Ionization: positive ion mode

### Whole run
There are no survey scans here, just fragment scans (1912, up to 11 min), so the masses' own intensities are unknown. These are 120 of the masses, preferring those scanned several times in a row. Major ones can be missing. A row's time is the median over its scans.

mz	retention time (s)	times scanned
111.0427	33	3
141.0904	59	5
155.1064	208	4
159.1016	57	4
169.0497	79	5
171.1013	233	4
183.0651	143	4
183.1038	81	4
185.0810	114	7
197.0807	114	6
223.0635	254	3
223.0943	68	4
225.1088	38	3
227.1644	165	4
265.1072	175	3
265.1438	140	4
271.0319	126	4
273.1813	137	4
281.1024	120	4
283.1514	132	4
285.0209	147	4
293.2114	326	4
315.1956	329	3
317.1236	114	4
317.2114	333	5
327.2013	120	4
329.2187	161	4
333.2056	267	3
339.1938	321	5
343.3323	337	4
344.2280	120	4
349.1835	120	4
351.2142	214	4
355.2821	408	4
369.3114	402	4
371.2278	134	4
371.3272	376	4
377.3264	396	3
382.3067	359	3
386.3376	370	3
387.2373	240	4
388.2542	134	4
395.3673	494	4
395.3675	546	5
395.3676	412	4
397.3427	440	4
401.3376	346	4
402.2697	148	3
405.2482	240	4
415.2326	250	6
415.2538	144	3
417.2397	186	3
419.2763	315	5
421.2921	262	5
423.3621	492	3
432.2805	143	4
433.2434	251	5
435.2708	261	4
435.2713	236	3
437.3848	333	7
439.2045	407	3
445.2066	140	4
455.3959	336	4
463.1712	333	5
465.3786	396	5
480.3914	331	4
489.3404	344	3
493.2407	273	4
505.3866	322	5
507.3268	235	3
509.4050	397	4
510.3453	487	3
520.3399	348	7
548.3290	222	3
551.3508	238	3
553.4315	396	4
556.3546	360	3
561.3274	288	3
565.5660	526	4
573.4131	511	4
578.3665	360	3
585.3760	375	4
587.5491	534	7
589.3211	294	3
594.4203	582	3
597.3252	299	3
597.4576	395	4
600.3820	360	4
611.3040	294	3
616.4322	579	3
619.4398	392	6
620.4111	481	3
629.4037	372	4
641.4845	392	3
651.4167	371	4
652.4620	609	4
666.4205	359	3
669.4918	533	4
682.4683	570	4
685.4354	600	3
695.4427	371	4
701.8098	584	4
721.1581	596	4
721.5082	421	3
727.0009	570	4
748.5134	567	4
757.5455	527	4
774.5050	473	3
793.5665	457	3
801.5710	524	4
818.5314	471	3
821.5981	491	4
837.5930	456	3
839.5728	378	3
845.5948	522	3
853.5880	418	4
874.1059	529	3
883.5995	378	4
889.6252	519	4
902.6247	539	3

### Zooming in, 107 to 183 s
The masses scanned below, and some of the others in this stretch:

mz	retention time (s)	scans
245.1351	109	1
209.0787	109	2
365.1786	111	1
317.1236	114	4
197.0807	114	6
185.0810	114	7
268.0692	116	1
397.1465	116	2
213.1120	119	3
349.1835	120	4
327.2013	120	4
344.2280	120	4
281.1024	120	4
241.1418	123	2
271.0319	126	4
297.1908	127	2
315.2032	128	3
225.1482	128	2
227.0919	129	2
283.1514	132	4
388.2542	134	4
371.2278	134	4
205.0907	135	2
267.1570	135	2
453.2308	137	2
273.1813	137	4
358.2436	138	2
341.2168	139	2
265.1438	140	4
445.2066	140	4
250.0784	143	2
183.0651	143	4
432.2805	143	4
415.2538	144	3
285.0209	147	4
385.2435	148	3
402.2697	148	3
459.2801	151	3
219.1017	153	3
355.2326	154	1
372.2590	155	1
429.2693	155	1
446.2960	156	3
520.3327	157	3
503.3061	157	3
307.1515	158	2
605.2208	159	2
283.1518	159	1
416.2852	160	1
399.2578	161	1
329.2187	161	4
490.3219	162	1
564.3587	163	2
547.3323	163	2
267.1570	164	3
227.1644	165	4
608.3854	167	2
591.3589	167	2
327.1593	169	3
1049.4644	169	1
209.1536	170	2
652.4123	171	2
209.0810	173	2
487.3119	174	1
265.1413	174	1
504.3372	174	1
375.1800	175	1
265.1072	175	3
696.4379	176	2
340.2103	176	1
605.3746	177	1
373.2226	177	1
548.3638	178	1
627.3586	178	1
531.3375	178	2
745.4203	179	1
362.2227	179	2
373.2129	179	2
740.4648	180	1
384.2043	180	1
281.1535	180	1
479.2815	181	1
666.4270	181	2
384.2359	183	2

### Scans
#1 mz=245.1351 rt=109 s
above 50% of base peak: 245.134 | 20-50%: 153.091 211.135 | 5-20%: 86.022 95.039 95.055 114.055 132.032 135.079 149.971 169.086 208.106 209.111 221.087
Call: Formula: undetermined. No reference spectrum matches.

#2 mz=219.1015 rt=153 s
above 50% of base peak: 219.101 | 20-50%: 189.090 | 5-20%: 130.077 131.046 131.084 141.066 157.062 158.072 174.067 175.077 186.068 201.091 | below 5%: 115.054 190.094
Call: Mass differences fit H2O to 201.091, CH2O to 189.090. Composition C13H15O3+; not identified further. A better scan would help confirm this.

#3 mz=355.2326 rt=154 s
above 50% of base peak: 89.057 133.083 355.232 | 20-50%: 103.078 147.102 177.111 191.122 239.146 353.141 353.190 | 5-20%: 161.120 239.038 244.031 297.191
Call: Tentative composition C16H35O8+. Another ion of the same compound would help confirm this. Much of the strong signal is not assigned to this ion.

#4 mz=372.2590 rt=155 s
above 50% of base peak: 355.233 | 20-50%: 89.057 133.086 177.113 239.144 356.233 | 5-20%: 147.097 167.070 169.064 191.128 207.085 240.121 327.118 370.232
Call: Ion C16H38NO8+, likely [M+NH4]+ of C16H34O8; structure open. Class: Organooxygen compounds. A better scan would help confirm this.

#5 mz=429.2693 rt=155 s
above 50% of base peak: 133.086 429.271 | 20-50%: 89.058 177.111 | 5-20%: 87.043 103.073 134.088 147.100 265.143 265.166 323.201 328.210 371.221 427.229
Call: Composition C19H41O10+; not identified further.

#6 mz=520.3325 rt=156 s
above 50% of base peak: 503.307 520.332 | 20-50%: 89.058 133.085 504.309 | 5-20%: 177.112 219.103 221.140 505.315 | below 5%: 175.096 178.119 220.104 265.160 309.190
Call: Mass differences fit NH3 to 503.307. [M+NH4]+ of C22H46O12, probably undecaethylene glycol, OCCOCCOCCOCCOCCOCCOCCOCCOCCOCCOCCO. Class: Organooxygen compounds.
Ranked candidates for C22H46O12 [M+NH4]+:
- undecaethylene glycol, OCCOCCOCCOCCOCCOCCOCCOCCOCCOCCOCCO (86%)
- something else (14%)

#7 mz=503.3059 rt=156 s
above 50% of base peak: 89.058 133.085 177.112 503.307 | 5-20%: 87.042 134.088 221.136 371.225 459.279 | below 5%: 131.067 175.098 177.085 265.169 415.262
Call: Appears at about the same time as scan 6, and together they fit one molecule, C22H46O12, as [M+NH4]+ there and [M+H]+ here. [M+H]+ of C22H46O12, probably undecaethylene glycol, OCCOCCOCCOCCOCCOCCOCCOCCOCCOCCOCCO. A better scan would help confirm this.
Ranked candidates for C22H46O12 [M+H]+:
- undecaethylene glycol, OCCOCCOCCOCCOCCOCCOCCOCCOCCOCCOCCO (78%)
- something else (22%)

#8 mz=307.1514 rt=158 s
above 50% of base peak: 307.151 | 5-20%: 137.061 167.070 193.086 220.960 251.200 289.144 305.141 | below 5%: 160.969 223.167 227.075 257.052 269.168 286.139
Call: Tentative composition C15H24NaO5+.

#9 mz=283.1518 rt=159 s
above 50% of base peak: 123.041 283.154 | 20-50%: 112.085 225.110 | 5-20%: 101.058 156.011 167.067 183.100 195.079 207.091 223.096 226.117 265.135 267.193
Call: Formula: undetermined. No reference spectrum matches.

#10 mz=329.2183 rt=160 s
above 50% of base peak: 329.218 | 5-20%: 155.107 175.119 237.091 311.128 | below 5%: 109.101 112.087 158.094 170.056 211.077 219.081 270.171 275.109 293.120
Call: Ion C15H29N4O4+, likely [M+H]+ of C15H28N4O4; structure open.

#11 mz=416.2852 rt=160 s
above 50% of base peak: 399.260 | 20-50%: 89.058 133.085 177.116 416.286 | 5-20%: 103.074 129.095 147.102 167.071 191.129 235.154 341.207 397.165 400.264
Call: Tentative composition C18H42NO9+. Another ion of the same compound would help confirm this.

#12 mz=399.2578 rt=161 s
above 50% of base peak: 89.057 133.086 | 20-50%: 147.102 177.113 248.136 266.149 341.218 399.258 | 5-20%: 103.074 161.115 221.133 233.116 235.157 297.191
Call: Tentative composition C18H39O9+. A better scan would help confirm this.

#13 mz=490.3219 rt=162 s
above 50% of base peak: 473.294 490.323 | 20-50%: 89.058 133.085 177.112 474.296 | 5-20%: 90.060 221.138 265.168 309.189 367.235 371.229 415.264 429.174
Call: Mass differences fit NH3 to 473.294. Tentative composition C21H48NO11+. Another ion of the same compound would help confirm this.

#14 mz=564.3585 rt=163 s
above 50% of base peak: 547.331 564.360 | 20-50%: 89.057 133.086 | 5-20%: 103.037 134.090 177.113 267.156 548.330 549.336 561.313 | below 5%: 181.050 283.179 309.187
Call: Mass differences fit NH3 to 547.331. [M+NH4]+ of C24H50O13, probably dodecaethylene glycol, OCCOCCOCCOCCOCCOCCOCCOCCOCCOCCOCCOCCO. A better scan would help confirm this.
Ranked candidates for C24H50O13 [M+NH4]+:
- dodecaethylene glycol, OCCOCCOCCOCCOCCOCCOCCOCCOCCOCCOCCOCCO (78%)
- COC(COCCOCCOCCOCCOCCOCCOCCOCCOCCOCCO)OC (4%)
- something else (18%)

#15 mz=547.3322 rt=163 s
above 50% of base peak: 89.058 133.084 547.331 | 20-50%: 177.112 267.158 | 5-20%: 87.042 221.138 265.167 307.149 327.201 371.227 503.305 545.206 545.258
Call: Elutes with scan 14, and the two masses fit one molecule, C24H50O13, as [M+NH4]+ there and [M+H]+ here. That would make the ion C24H51O13+.

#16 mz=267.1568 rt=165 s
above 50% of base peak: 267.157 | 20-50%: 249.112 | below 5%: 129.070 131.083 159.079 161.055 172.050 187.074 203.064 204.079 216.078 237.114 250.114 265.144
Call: Tentative composition C13H24NaO4+. A better scan would help confirm this.

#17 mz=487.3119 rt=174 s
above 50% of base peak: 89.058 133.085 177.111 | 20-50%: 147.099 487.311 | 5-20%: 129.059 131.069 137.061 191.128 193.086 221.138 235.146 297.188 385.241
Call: Ion C22H47O11+, likely [M+H]+ of C22H46O11; structure open.
Ranked candidates for C22H46O11 [M+H]+:
- OCCOCCOCCOCCOCCCCOCCOCCOCCOCCOCCO (38%)
- COCCOCCOCCOCCOCCOCCOCCOCCOCCOCCOC (8%)
- CCOCCOCCOCCOCCOCCOCCOCCOCCOCCOCCO (4%)
- something else (50%)

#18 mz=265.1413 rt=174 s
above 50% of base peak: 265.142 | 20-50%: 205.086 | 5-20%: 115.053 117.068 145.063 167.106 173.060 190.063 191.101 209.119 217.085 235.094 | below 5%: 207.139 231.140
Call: Tentative composition C13H22NaO4+. A better scan would help confirm this.

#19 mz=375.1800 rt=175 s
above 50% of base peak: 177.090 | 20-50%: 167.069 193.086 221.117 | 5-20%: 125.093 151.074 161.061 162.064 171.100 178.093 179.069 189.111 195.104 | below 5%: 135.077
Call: Ion C21H27O6+, likely [M+H]+ of C21H26O6; structure open. A better scan would help confirm this.
Ranked candidates for C21H26O6 [M+H]+:
- Hexahydrocurcumin, COc1cc(CCC(=O)CC(O)CCc2ccc(O)c(OC)c2)ccc1O (4%)
- CC=Cc1cc(OC)c(O)c(C(CO)Cc2cc(OC)c(O)c(OC)c2)c1 (4%)
- COc1cc(C2Oc3c(OC)cc(CCCO)cc3C2C)cc(OC)c1O (in silico) (4%)
- something else (88%)

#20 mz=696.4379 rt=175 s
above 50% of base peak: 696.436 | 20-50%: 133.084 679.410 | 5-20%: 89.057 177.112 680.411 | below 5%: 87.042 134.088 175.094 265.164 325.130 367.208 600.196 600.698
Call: Mass differences fit NH3 to 679.410. Tentative composition C30H66NO16+. A better scan would help confirm this.

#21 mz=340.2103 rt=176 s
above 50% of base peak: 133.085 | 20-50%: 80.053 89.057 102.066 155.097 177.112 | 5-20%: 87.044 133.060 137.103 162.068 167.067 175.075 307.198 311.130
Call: Fragments with one fitting formula: 102.066 C3H8N3O+, 87.044 C4H7O2+. Formula: undetermined. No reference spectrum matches.

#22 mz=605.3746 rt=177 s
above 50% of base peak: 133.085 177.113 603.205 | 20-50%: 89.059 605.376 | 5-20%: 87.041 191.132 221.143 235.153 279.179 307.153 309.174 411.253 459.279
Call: Ion C27H57O14+, likely [M+H]+ of C27H56O14; structure open.
Ranked candidates for C27H56O14 [M+H]+:
- COCCOCCOCCOCCOCCOCCOCCOCCOCCOCCOCCOCCOCCO (38%)
- something else (62%)

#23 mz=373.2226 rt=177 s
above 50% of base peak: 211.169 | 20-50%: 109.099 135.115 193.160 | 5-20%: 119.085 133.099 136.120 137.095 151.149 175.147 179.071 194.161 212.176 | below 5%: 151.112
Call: Mass differences fit C6H10O5 to 211.169, C6H12O6 to 193.160. Ion C19H33O7+, likely [M+H]+ of C19H32O7; structure open. A better scan would help confirm this.

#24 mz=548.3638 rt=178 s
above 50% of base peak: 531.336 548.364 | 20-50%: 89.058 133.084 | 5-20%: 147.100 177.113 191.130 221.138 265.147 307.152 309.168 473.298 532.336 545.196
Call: Mass differences fit NH3 to 531.336. Composition C24H54NO12+; not identified further. Another ion of the same compound would help confirm this.

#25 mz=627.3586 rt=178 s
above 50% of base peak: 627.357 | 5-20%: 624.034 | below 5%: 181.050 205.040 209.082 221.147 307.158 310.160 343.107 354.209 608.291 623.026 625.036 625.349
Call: Elutes with scan 22, and the two masses fit one molecule, C27H56O14, as [M+H]+ there and [M+Na]+ here. That would make the ion C27H56NaO14+.

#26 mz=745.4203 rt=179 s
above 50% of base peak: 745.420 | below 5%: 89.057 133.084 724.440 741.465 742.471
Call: Tentative composition C32H66NaO17+. A better scan would help confirm this.

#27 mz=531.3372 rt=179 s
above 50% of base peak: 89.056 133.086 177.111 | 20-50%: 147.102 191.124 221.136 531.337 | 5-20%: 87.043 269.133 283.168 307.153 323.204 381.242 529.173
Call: Tentative composition C24H51O12+.

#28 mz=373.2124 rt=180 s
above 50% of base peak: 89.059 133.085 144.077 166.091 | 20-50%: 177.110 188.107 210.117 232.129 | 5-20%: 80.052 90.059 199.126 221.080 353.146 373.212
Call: Probably not a sample metabolite as such: magnesium adduct ion, MgC11H33N4O8+.

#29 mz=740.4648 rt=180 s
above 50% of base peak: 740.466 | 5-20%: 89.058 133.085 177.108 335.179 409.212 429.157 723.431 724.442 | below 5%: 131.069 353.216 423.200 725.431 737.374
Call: Tentative composition C32H70NO17+. A better scan would help confirm this.

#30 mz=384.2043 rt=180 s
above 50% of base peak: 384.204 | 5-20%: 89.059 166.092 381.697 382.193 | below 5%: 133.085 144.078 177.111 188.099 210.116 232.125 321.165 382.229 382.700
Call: Fragments with one fitting formula: 89.059 C4H9O2+. Formula: undetermined. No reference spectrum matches.

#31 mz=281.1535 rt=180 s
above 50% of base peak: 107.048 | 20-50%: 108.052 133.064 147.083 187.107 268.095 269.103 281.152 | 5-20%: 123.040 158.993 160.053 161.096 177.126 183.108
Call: Tentative composition C19H21O2+. Much of the strong signal is not assigned to this ion.

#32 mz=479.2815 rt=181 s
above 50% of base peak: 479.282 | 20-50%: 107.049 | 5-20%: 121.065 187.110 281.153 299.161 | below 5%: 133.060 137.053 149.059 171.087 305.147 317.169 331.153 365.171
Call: Fragments with one fitting formula: 171.087 C6H11N4O2+, 121.065 C8H9O+. Formula: undetermined. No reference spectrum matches.

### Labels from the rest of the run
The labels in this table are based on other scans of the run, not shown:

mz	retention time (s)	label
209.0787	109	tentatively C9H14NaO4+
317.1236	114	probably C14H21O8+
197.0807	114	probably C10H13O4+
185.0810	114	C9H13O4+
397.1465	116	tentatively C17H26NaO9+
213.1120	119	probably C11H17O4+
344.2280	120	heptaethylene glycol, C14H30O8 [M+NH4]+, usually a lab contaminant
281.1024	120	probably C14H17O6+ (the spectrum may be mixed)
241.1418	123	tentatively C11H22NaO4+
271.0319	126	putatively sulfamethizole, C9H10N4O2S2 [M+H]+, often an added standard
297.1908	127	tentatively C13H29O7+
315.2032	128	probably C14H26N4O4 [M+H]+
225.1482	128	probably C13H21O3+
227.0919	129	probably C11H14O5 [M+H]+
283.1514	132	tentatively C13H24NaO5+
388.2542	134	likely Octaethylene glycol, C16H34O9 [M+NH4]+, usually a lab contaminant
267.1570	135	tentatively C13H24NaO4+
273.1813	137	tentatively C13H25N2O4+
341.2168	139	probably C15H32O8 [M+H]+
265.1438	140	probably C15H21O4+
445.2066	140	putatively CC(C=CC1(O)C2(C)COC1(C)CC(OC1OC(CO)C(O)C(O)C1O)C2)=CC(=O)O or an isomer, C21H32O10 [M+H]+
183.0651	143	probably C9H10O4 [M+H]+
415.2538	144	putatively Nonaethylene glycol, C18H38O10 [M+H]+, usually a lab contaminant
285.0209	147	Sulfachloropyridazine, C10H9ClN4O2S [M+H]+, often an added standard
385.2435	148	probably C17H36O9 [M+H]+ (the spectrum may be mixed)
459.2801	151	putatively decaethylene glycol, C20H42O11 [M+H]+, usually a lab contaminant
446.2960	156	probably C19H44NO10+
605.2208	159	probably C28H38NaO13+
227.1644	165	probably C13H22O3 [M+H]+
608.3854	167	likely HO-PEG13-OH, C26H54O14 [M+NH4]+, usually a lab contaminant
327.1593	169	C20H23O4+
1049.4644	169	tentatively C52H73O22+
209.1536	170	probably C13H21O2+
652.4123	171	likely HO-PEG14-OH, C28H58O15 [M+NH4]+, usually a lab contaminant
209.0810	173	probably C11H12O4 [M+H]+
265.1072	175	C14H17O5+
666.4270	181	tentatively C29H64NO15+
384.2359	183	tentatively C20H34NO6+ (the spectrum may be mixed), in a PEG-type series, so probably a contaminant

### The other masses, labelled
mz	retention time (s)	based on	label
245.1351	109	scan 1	unknown
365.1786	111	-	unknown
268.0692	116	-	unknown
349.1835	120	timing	probably [M+Na]+ of the molecule that gives 344.2280 (heptaethylene glycol), usually a lab contaminant
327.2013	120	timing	probably [M+H]+ of the molecule that gives 344.2280 (heptaethylene glycol), usually a lab contaminant
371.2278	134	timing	probably [M+H]+ of the molecule that gives 388.2542 (likely Octaethylene glycol), usually a lab contaminant
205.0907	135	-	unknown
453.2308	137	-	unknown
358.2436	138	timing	probably [M+NH4]+ of the molecule that gives 341.2168 (C15H32O8)
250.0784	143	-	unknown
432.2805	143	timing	probably [M+NH4]+ of the molecule that gives 415.2538 (putatively Nonaethylene glycol), usually a lab contaminant
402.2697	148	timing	probably [M+NH4]+ of the molecule that gives 385.2435 (C17H36O9)
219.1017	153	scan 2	probably C13H15O3+
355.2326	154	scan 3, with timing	probably [M+H]+ of the molecule that gives 372.2590 (C16H34O8)
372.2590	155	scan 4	probably C16H34O8 [M+NH4]+
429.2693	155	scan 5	probably C19H41O10+
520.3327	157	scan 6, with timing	probably [M+NH4]+ of the molecule that gives 503.3061 (likely undecaethylene glycol), usually a lab contaminant
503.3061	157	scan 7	likely undecaethylene glycol, C22H46O12 [M+H]+, usually a lab contaminant
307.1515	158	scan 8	tentatively C15H24NaO5+
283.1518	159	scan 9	unknown
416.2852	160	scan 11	tentatively C18H42NO9+
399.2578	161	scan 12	tentatively C18H39O9+
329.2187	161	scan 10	probably C15H28N4O4 [M+H]+
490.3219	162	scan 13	tentatively C21H48NO11+
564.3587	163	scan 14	likely dodecaethylene glycol, C24H50O13 [M+NH4]+, usually a lab contaminant
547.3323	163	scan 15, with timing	probably [M+H]+ of the molecule that gives 564.3587 (likely dodecaethylene glycol), usually a lab contaminant
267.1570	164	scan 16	tentatively C13H24NaO4+
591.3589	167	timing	probably [M+H]+ of the molecule that gives 608.3854 (likely HO-PEG13-OH), usually a lab contaminant
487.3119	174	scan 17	probably C22H46O11 [M+H]+
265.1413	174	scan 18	tentatively C13H22NaO4+
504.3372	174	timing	probably [M+NH4]+ of the molecule that gives 487.3119 (C22H46O11)
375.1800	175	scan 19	probably C21H26O6 [M+H]+
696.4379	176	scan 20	tentatively C30H66NO16+, in a PEG-type series, so probably a contaminant
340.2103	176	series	probably a PEG-type polymer or detergent, one of a series with steps of C2H4O
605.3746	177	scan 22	probably C27H56O14 [M+H]+
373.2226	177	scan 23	probably C19H32O7 [M+H]+
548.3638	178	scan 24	probably C24H54NO12+, in a PEG-type series, so probably a contaminant
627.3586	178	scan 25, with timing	probably [M+Na]+ of the molecule that gives 605.3746 (C27H56O14)
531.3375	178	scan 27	tentatively C24H51O12+
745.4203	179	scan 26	tentatively C32H66NaO17+
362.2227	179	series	probably a PEG-type polymer or detergent, one of a series with steps of C2H4O
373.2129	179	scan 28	probably a magnesium adduct ion, in a PEG-type series, so probably a contaminant
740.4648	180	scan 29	tentatively C32H70NO17+, in a PEG-type series, so probably a contaminant
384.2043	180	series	probably a PEG-type polymer or detergent, one of a series with steps of C2H4O
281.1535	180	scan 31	tentatively C19H21O2+ (the spectrum may be mixed)
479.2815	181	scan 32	unknown

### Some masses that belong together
- At 120 s, 3 masses probably come from one molecule, heptaethylene glycol (C14H30O8), usually a lab contaminant: 344.2280 [M+NH4]+, 327.2013 [M+H]+ and 349.1835 [M+Na]+.
- At 134 s, 2 masses probably come from one molecule, likely Octaethylene glycol (C16H34O9), usually a lab contaminant: 388.2542 [M+NH4]+ and 371.2278 [M+H]+.
- At 139 s, 2 masses probably come from one molecule, C15H32O8: 341.2168 [M+H]+ and 358.2436 [M+NH4]+.
- At 144 s, 2 masses probably come from one molecule, putatively Nonaethylene glycol (C18H38O10), usually a lab contaminant: 415.2538 [M+H]+ and 432.2805 [M+NH4]+.
- At 148 s, 2 masses probably come from one molecule, C17H36O9: 385.2435 [M+H]+ and 402.2697 [M+NH4]+.
- At 155 s, 2 masses probably come from one molecule, C16H34O8: 372.2590 [M+NH4]+ and 355.2326 [M+H]+.
- At 157 s, 2 masses probably come from one molecule, likely undecaethylene glycol (C22H46O12), usually a lab contaminant: 503.3061 [M+H]+ and 520.3327 [M+NH4]+.
- At 163 s, 2 masses probably come from one molecule, likely dodecaethylene glycol (C24H50O13), usually a lab contaminant: 564.3587 [M+NH4]+ and 547.3323 [M+H]+.
- At 167 s, 2 masses probably come from one molecule, likely HO-PEG13-OH (C26H54O14), usually a lab contaminant: 608.3854 [M+NH4]+ and 591.3589 [M+H]+.
- At 174 s, 2 masses probably come from one molecule, C22H46O11: 487.3119 [M+H]+ and 504.3372 [M+NH4]+.
- At 177 s, 2 masses probably come from one molecule, C27H56O14: 605.3746 [M+H]+ and 627.3586 [M+Na]+.